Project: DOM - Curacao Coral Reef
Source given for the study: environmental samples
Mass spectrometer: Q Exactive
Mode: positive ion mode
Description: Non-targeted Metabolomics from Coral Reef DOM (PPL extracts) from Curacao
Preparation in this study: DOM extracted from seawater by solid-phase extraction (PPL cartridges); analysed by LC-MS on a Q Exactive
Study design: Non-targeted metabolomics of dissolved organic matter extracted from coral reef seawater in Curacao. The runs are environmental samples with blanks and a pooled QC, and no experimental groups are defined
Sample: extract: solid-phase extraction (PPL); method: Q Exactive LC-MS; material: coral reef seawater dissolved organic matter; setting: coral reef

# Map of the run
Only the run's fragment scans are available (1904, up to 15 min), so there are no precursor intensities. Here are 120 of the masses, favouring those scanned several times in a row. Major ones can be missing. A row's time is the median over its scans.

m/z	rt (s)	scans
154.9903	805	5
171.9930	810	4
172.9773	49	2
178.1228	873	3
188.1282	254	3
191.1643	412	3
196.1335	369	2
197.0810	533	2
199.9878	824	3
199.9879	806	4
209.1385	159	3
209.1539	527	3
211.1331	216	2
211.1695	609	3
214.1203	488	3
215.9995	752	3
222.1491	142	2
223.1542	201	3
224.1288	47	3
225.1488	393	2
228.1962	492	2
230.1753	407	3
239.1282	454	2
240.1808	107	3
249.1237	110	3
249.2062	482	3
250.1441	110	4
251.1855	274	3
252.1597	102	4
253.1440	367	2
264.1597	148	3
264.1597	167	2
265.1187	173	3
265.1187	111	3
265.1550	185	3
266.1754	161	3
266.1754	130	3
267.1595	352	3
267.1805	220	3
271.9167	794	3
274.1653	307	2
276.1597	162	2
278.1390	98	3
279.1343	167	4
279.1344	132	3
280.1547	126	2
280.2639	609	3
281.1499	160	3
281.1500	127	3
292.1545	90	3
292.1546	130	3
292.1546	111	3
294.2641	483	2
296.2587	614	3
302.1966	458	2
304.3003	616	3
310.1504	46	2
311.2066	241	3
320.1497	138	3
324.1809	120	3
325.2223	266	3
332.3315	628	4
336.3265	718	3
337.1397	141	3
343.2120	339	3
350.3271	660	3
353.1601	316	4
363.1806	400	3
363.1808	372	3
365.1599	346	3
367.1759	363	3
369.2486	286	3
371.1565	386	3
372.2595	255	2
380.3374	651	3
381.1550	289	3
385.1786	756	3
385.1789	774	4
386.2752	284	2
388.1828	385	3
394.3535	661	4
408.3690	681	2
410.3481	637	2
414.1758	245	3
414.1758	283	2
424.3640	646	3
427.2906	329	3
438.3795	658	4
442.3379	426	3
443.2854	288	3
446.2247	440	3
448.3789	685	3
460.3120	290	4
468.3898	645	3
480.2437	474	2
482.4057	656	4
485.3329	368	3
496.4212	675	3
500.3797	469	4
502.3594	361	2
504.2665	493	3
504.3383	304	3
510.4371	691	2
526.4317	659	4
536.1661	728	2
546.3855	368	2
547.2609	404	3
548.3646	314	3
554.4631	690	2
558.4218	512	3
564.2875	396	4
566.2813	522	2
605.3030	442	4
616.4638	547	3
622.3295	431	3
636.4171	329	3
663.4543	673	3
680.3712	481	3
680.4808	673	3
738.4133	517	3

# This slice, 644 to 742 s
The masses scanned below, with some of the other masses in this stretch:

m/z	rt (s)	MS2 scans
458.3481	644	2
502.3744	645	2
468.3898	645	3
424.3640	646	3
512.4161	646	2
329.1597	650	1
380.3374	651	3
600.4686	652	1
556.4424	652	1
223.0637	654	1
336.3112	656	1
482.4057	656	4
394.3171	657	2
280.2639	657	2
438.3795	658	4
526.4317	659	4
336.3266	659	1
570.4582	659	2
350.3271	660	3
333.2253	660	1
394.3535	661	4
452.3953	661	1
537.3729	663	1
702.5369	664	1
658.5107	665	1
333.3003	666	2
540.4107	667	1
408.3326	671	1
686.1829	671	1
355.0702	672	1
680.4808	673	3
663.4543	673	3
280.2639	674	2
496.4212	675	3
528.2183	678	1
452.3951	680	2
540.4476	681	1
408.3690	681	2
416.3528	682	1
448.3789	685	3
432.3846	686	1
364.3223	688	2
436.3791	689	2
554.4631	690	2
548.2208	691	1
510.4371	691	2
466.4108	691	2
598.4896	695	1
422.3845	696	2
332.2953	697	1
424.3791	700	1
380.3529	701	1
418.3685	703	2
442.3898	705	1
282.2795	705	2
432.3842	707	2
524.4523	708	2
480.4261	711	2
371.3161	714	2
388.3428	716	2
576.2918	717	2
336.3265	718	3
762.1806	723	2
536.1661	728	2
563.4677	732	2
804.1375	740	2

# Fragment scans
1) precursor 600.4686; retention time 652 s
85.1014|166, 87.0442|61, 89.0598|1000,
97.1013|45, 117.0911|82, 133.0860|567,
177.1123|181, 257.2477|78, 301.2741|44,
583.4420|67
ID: Tentatively CCCCCCCCCCOCC(C)OCC(C)OCCOCCOCCOCCOCCOCCOCCO or a related isomer (C30H62O10, [M+NH4]+).
Peak formulas, by exact mass:
583.4420 C30H63O10+ (loss of NH3)
301.2741 C18H37O3+
257.2477 C16H33O2+
177.1123 C8H17O4+
133.0860 C6H13O3+
117.0911 C6H13O2+
97.1013 C7H13+
89.0598 C4H9O2+
87.0442 C4H7O2+
85.1014 C6H13+

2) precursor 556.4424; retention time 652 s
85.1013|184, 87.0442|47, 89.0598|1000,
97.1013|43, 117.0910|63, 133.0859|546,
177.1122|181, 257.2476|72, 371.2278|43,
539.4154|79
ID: Tentatively Octaethylene glycol monododecyl ether, CCCCCCCCCCCCOCCOCCOCCOCCOCCOCCOCCOCCO or a related isomer (C28H58O9, [M+NH4]+).
Peak formulas, by exact mass:
539.4154 C28H59O9+ (loss of NH3)
371.2278 C16H35O9+
257.2476 C16H33O2+
177.1122 C8H17O4+
133.0859 C6H13O3+
117.0910 C6H13O2+
97.1013 C7H13+
89.0598 C4H9O2+
87.0442 C4H7O2+
85.1013 C6H13+

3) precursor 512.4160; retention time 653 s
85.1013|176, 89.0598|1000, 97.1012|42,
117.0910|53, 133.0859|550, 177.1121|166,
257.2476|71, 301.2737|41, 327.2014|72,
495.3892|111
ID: Tentatively Dodecylheptaglycol, CCCCCCCCCCCCOCCOCCOCCOCCOCCOCCOCCO or a related isomer (C26H54O8, [M+NH4]+). Likely class: Organooxygen compounds.
Peak formulas, by exact mass:
495.3892 C26H55O8+ (loss of NH3)
327.2014 C14H31O8+
257.2476 C16H33O2+
177.1121 C8H17O4+
133.0859 C6H13O3+
117.0910 C6H13O2+
97.1012 C7H13+
89.0598 C4H9O2+
85.1013 C6H13+

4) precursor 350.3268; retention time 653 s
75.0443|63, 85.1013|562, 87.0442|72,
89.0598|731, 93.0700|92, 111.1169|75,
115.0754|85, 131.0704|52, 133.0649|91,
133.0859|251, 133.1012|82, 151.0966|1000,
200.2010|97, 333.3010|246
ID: Tentatively 2-[2-(2-tridecoxyethoxy)ethoxy]ethanol, CCCCCCCCCCCCCOCCOCCOCCO or a related isomer (C19H40O4, [M+NH4]+). Likely class: Organooxygen compounds.
Peak formulas, by exact mass:
333.3010 C19H41O4+ (loss of NH3)
151.0966 C6H15O4+
133.1012 C10H13+
131.0704 C6H11O3+
115.0754 C6H11O2+
111.1169 C8H15+
93.0700 C7H9+
87.0442 C4H7O2+
85.1013 C6H13+
75.0443 C3H7O2+

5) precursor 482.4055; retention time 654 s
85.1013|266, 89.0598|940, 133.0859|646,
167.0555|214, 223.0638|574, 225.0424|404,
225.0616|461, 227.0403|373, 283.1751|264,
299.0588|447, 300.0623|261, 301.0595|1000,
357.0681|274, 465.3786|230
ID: C25H56NO7+; most likely C25H52O7 as [M+NH4]+. No structure assigned.

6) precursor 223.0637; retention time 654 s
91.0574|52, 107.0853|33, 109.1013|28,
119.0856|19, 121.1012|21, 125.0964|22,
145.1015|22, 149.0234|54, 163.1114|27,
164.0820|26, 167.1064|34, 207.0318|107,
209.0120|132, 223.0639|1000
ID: Small ions: 125.0964 C8H13O+, 119.0856 C9H11+, 107.0853 C8H11+. No confident formula. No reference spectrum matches.

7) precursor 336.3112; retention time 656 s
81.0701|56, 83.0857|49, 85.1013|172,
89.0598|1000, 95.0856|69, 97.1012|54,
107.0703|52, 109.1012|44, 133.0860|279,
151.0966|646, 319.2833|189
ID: Likely Triethylene Glycol Monododecyl Ether, CCCCCCCCCCCCOCCOCCOCCO or a close isomer (C18H38O4, [M+NH4]+). Likely class: Organooxygen compounds.
Peak formulas, by exact mass:
151.0966 C6H15O4+
109.1012 C8H13+
107.0703 C4H11O3+
97.1012 C7H13+
95.0856 C7H11+
85.1013 C6H13+
83.0857 C6H11+
81.0701 C6H9+

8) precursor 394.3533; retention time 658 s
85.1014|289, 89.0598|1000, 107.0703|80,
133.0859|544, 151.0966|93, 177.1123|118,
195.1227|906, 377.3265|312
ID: Precursor loses NH3 to 377.3265. Small ions: 151.0966 C6H15O4+, 133.0859 C6H13O3+, 107.0703 C4H11O3+, 89.0598 C4H9O2+, 85.1014 C6H13+. Possible markers: 133.0859 (polyethylene glycol unit), 89.0598 (polyethylene glycol unit). No confident formula. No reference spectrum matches.

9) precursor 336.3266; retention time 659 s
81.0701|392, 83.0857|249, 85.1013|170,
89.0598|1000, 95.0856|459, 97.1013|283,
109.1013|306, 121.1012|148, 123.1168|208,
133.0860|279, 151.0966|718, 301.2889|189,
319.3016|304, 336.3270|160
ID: Tentative composition C22H42NO+.
Peak formulas, by exact mass:
336.3270 C22H42NO+ (precursor)
301.2889 C22H37+ (loss of H2O + NH3)
123.1168 C9H15+
121.1012 C9H13+
109.1013 C8H13+
97.1013 C7H13+
95.0856 C7H11+
85.1013 C6H13+
83.0857 C6H11+
81.0701 C6H9+

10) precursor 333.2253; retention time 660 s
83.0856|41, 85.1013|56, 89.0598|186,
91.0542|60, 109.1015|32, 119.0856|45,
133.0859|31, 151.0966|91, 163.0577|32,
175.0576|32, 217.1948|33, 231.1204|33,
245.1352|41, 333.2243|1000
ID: Small ions: 151.0966 C6H15O4+, 133.0859 C6H13O3+, 119.0856 C9H11+, 109.1015 C8H13+, 91.0542 C7H7+, 89.0598 C4H9O2+, 85.1013 C6H13+, 83.0856 C6H11+. Possible markers: 133.0859 (polyethylene glycol unit), 91.0542 (benzyl or tropylium), 89.0598 (polyethylene glycol unit). No confident formula. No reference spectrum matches.

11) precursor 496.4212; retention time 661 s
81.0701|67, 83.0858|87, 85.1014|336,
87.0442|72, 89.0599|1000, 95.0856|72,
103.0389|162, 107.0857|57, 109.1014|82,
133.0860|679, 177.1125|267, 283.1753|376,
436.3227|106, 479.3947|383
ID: C26H58NO7+; most likely C26H54O7 as [M+NH4]+. No structure assigned. This scan alone may not settle the call.
Peak formulas, by exact mass:
479.3947 C26H55O7+ (loss of NH3)
283.1753 C12H27O7+
109.1014 C8H13+
107.0857 C8H11+
103.0389 C4H7O3+
95.0856 C7H11+
87.0442 C4H7O2+
85.1014 C6H13+
83.0858 C6H11+
81.0701 C6H9+
Possible structures for C26H54O7 [M+NH4]+ (probability):
CCCCCCCCOCC(C)OCC(C)OCC(C)OCC(C)OCC(C)OCC(C)O (in silico), p=11%
CCCCCCCCOC(C)COC(C)COC(C)COC(C)COC(C)COC(C)CO, p=5%
not listed, p=84%

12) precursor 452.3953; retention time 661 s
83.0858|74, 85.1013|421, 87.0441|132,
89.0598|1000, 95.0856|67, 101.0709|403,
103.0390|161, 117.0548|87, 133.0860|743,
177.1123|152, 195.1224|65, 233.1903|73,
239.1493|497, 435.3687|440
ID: Tentatively CCCCCCCCCCCCCCOCCOCCOCCOCCOCCO or a related isomer (C24H50O6, [M+NH4]+).
Peak formulas, by exact mass:
435.3687 C24H51O6+ (loss of NH3)
239.1493 C10H23O6+
233.1903 C16H25O+
195.1224 C8H19O5+
117.0548 C5H9O3+
103.0390 C4H7O3+
95.0856 C7H11+
87.0441 C4H7O2+
85.1013 C6H13+
83.0858 C6H11+
Possible structures for C24H50O6 [M+NH4]+ (probability):
CCCCCCCCCCCCCCOCCOCCOCCOCCOCCO, p=22%
not listed, p=78%

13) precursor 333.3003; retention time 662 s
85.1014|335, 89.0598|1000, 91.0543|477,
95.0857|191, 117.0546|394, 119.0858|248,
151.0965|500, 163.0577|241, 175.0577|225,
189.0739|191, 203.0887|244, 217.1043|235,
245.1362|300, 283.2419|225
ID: C19H41O4+; most likely C19H40O4 as [M+H]+. No structure assigned.
Peak formulas, by exact mass:
151.0965 C6H15O4+
119.0858 C9H11+
117.0546 C5H9O3+
95.0857 C7H11+
91.0543 C7H7+
85.1014 C6H13+
Possible structures for C19H40O4 [M+H]+ (probability):
2-[2-(2-tridecoxyethoxy)ethoxy]ethanol, CCCCCCCCCCCCCOCCOCCOCCO, p=38%
2-[2-[2-(11-methyldodecoxy)ethoxy]ethoxy]ethanol, CC(C)CCCCCCCCCCOCCOCCOCCO, p=4%
not listed, p=58%

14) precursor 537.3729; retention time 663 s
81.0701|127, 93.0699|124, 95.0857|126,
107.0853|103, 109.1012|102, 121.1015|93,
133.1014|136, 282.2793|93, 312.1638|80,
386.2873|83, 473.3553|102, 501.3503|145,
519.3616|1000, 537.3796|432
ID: Precursor loses H2O to 519.3616, 2 H2O to 501.3503, CH2O2 + H2O to 473.3553. Formula candidates: C30H53N2O4S+ 0.61. Top candidate: [M+H]+ of C30H52N2O4S. If C30H53N2O4S+: fragments: 519.3616 C30H51N2O3S+, 501.3503 C30H49N2O2S+, 473.3553 C29H49N2OS+, 386.2873 C25H40NS+, 312.1638 C16H26NO3S+, 282.2793 C18H36NO+, 133.1014 C10H13+, 121.1015 C9H13+, 109.1012 C8H13+, 107.0853 C8H11+, 95.0857 C7H11+, 93.0699 C7H9+, 81.0701 C6H9+. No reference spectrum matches.

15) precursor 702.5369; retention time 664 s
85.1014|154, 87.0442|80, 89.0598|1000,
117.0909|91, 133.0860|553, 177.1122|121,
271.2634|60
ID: C35H76NO12+; most likely C35H72O12 as [M+NH4]+. No structure assigned. Likely class: Organooxygen compounds.
Peak formulas, by exact mass:
271.2634 C17H35O2+
177.1122 C8H17O4+
133.0860 C6H13O3+
117.0909 C6H13O2+
89.0598 C4H9O2+
87.0442 C4H7O2+
85.1014 C6H13+
Possible structures for C35H72O12 [M+NH4]+ (probability):
CCCCCCCCCCCCCOCCOCCOCCOCCOCCOCCOCCOCCOCCOCCOCCO, p=47%
CC(C)CCCCCCCCCCOCCOCCOCCOCCOCCOCCOCCOCCOCCOCCOCCO, p=4%
not listed, p=49%

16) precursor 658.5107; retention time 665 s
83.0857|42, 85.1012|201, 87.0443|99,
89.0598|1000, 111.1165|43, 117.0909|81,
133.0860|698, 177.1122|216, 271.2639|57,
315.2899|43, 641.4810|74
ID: Tentatively C13-Alcohol-10-ethoxylate, CCCCCCCCCCCCCOCCOCCOCCOCCOCCOCCOCCOCCOCCOCCO or a related isomer (C33H68O11, [M+NH4]+).
Peak formulas, by exact mass:
315.2899 C19H39O3+
271.2639 C17H35O2+
177.1122 C8H17O4+
133.0860 C6H13O3+
117.0909 C6H13O2+
111.1165 C8H15+
89.0598 C4H9O2+
87.0443 C4H7O2+
85.1012 C6H13+
83.0857 C6H11+
Possible structures for C33H68O11 [M+NH4]+ (probability):
C13-Alcohol-10-ethoxylate, CCCCCCCCCCCCCOCCOCCOCCOCCOCCOCCOCCOCCOCCOCCO, p=41%
CC(C)CCCCCCCCCCOCCOCCOCCOCCOCCOCCOCCOCCOCCOCCO, p=5%
not listed, p=54%

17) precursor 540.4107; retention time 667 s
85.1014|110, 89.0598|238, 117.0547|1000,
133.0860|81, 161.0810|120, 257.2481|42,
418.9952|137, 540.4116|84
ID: Tentatively CCCCCCCCCCCCOCCOCCOCCOCCOCCOCCOCC(=O)OC or a related isomer (C27H54O9, [M+NH4]+).
Peak formulas, by exact mass:
540.4116 C27H58NO9+ (precursor)
257.2481 C16H33O2+
161.0810 C7H13O4+
133.0860 C6H13O3+
117.0547 C5H9O3+
89.0598 C4H9O2+
85.1014 C6H13+
Possible structures for C27H54O9 [M+NH4]+ (probability):
CCCCCCCCCCCCOCCOCCOCCOCCOCCOCCOCC(=O)OC, p=37%
not listed, p=63%

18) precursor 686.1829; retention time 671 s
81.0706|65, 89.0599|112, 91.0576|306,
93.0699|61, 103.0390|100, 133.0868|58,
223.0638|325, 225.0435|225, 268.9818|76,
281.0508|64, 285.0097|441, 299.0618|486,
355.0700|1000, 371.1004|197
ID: Reads as siloxane background ion.

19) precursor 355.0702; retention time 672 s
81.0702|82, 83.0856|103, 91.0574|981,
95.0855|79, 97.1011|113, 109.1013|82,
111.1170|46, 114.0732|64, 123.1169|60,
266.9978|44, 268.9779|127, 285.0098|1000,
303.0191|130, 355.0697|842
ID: Small ions: 123.1169 C9H15+, 109.1013 C8H13+, 97.1011 C7H13+, 95.0855 C7H11+, 83.0856 C6H11+, 81.0702 C6H9+. No confident formula. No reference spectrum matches.

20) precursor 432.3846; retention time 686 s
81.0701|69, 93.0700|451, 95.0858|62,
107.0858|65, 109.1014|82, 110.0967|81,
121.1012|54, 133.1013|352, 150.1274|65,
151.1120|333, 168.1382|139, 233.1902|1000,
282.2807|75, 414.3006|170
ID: Tentative composition C28H50NO2+. This ion alone may not settle the call.
Peak formulas, by exact mass:
233.1902 C16H25O+
168.1382 C10H18NO+
151.1120 C10H15O+
150.1274 C10H16N+
133.1013 C10H13+
121.1012 C9H13+
110.0967 C7H12N+
109.1014 C8H13+
107.0858 C8H11+
95.0858 C7H11+
93.0700 C7H9+
81.0701 C6H9+

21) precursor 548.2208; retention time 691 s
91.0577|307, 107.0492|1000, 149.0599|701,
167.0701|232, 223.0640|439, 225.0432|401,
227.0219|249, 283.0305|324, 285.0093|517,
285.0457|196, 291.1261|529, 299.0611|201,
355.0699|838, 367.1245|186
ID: Reads as siloxane background ion.

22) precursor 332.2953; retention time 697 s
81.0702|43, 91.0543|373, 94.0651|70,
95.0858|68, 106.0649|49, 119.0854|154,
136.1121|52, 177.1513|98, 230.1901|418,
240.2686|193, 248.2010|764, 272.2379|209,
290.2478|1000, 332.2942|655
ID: Tentative composition C22H38NO+. This spectrum alone may not be enough to confirm it.
Peak formulas, by exact mass:
332.2942 C22H38NO+ (precursor)
290.2478 C19H32NO+ (loss of C3H6)
272.2379 C19H30N+ (loss of C3H8O)
248.2010 C16H26NO+ (loss of C6H12)
240.2686 C16H34N+ (loss of C6H4O)
230.1901 C16H24N+
136.1121 C9H14N+
119.0854 C9H11+
106.0649 C7H8N+
95.0858 C7H11+
94.0651 C6H8N+
91.0543 C7H7+
81.0702 C6H9+

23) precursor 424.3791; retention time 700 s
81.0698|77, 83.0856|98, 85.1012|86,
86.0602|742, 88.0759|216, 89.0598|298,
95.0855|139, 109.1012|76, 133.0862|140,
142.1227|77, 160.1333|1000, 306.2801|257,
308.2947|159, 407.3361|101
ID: Small ions: 160.1333 C8H18NO2+, 142.1227 C8H16NO+, 133.0862 C6H13O3+, 109.1012 C8H13+, 95.0855 C7H11+, 89.0598 C4H9O2+, 88.0759 C4H10NO+, 86.0602 C4H8NO+, 85.1012 C6H13+, 83.0856 C6H11+, 81.0698 C6H9+. Possible markers: 89.0598 (polyethylene glycol unit). No confident formula. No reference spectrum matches.

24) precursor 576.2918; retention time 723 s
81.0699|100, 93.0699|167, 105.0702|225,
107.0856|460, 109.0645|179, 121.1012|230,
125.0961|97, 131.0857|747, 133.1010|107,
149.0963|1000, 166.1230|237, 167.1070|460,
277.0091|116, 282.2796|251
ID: Small ions: 167.1070 C10H15O2+, 166.1230 C10H16NO+, 149.0963 C10H13O+, 133.1010 C10H13+, 131.0857 C10H11+, 125.0961 C8H13O+, 121.1012 C9H13+, 109.0645 C7H9O+, 107.0856 C8H11+, 105.0702 C8H9+, 93.0699 C7H9+, 81.0699 C6H9+. Formula candidates: C29H42N3O9+ 0.49. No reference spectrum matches.

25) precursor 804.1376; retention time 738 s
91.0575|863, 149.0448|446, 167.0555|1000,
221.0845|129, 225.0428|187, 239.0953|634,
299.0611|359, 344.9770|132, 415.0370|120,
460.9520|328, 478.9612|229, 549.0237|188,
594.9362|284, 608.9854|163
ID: Reads as siloxane background ion.

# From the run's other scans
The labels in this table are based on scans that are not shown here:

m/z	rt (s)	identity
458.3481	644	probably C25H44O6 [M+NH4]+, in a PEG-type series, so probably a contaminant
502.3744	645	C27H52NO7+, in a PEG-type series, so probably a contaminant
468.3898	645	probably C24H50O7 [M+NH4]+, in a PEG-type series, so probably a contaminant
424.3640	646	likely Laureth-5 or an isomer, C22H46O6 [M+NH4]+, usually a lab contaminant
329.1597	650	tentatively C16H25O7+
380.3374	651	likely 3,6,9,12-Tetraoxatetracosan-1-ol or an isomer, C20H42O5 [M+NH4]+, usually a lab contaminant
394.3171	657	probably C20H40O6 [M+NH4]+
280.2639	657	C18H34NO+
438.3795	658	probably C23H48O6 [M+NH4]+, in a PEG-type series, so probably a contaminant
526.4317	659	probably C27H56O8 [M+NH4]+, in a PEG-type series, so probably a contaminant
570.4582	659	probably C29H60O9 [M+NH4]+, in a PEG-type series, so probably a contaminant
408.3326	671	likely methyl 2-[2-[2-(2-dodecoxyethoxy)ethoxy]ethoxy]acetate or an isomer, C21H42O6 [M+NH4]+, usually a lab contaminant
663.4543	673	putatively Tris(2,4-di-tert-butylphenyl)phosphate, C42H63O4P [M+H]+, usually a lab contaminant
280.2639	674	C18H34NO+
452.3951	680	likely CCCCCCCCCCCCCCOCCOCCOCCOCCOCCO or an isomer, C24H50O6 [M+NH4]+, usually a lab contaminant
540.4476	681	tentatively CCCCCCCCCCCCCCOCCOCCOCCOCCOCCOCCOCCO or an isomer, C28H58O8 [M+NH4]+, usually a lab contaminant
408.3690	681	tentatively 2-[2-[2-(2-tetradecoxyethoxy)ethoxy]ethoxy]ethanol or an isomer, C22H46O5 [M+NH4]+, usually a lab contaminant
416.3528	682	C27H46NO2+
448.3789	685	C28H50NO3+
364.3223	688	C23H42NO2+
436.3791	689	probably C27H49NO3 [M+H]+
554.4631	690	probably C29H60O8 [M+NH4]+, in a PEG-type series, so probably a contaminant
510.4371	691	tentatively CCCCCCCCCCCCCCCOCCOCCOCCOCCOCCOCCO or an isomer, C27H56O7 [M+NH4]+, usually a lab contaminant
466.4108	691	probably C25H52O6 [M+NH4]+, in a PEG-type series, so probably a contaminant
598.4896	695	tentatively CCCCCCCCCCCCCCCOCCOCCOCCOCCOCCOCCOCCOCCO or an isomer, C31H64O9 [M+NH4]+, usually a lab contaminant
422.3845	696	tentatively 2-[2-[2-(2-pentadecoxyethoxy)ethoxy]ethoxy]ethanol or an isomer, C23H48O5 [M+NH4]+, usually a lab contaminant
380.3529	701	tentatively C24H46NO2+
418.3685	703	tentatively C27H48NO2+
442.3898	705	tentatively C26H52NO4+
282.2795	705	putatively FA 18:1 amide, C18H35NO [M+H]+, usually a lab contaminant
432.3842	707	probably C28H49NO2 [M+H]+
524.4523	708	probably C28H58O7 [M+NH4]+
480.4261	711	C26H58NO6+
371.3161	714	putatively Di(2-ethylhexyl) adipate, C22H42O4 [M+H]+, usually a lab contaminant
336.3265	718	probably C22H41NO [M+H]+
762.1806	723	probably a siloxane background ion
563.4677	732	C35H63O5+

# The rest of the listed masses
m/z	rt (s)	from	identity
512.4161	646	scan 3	tentatively Dodecylheptaglycol or an isomer, C26H54O8 [M+NH4]+, usually a lab contaminant
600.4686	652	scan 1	tentatively CCCCCCCCCCOCC(C)OCC(C)OCCOCCOCCOCCOCCOCCOCCO or an isomer, C30H62O10 [M+NH4]+, usually a lab contaminant
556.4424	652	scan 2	tentatively Octaethylene glycol monododecyl ether or an isomer, C28H58O9 [M+NH4]+, usually a lab contaminant
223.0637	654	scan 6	not assigned
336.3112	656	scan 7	likely Triethylene Glycol Monododecyl Ether or an isomer, C18H38O4 [M+NH4]+, usually a lab contaminant
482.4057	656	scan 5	probably C25H52O7 [M+NH4]+, in a PEG-type series, so probably a contaminant
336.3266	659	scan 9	tentatively C22H42NO+
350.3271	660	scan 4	tentatively 2-[2-(2-tridecoxyethoxy)ethoxy]ethanol or an isomer, C19H40O4 [M+NH4]+, usually a lab contaminant
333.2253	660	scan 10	not assigned
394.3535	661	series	probably an ethoxylated polymer, one of a series 44.026 Da apart in neutral mass
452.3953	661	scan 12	tentatively CCCCCCCCCCCCCCOCCOCCOCCOCCOCCO or an isomer, C24H50O6 [M+NH4]+, usually a lab contaminant
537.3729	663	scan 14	not assigned
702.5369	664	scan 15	probably C35H72O12 [M+NH4]+
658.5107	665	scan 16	tentatively C13-Alcohol-10-ethoxylate or an isomer, C33H68O11 [M+NH4]+, usually a lab contaminant
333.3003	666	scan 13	probably C19H40O4 [M+H]+
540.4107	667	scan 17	tentatively CCCCCCCCCCCCOCCOCCOCCOCCOCCOCCOCC(=O)OC or an isomer, C27H54O9 [M+NH4]+, usually a lab contaminant
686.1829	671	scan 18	probably a siloxane background ion
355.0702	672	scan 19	not assigned
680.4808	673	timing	probably [M+NH4]+ of the molecule that gives 663.4543 (putatively Tris(2,4-di-tert-butylphenyl)phosphate), usually a lab contaminant
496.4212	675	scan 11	probably C26H54O7 [M+NH4]+, in a PEG-type series, so probably a contaminant
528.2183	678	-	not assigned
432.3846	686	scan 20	tentatively C28H50NO2+
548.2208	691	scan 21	probably a siloxane background ion
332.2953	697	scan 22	tentatively C22H38NO+
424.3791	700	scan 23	not assigned
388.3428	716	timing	probably [M+NH4]+ of the molecule that gives 371.3161 (putatively Di(2-ethylhexyl) adipate), usually a lab contaminant
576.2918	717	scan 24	not assigned
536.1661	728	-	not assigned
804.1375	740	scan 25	probably a siloxane background ion

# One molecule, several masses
- At 673 s, 2 masses probably come from one molecule, putatively Tris(2,4-di-tert-butylphenyl)phosphate (C42H63O4P), usually a lab contaminant: 663.4543 [M+H]+ and 680.4808 [M+NH4]+.
- At 714 s, 2 masses probably come from one molecule, putatively Di(2-ethylhexyl) adipate (C22H42O4), usually a lab contaminant: 371.3161 [M+H]+ and 388.3428 [M+NH4]+.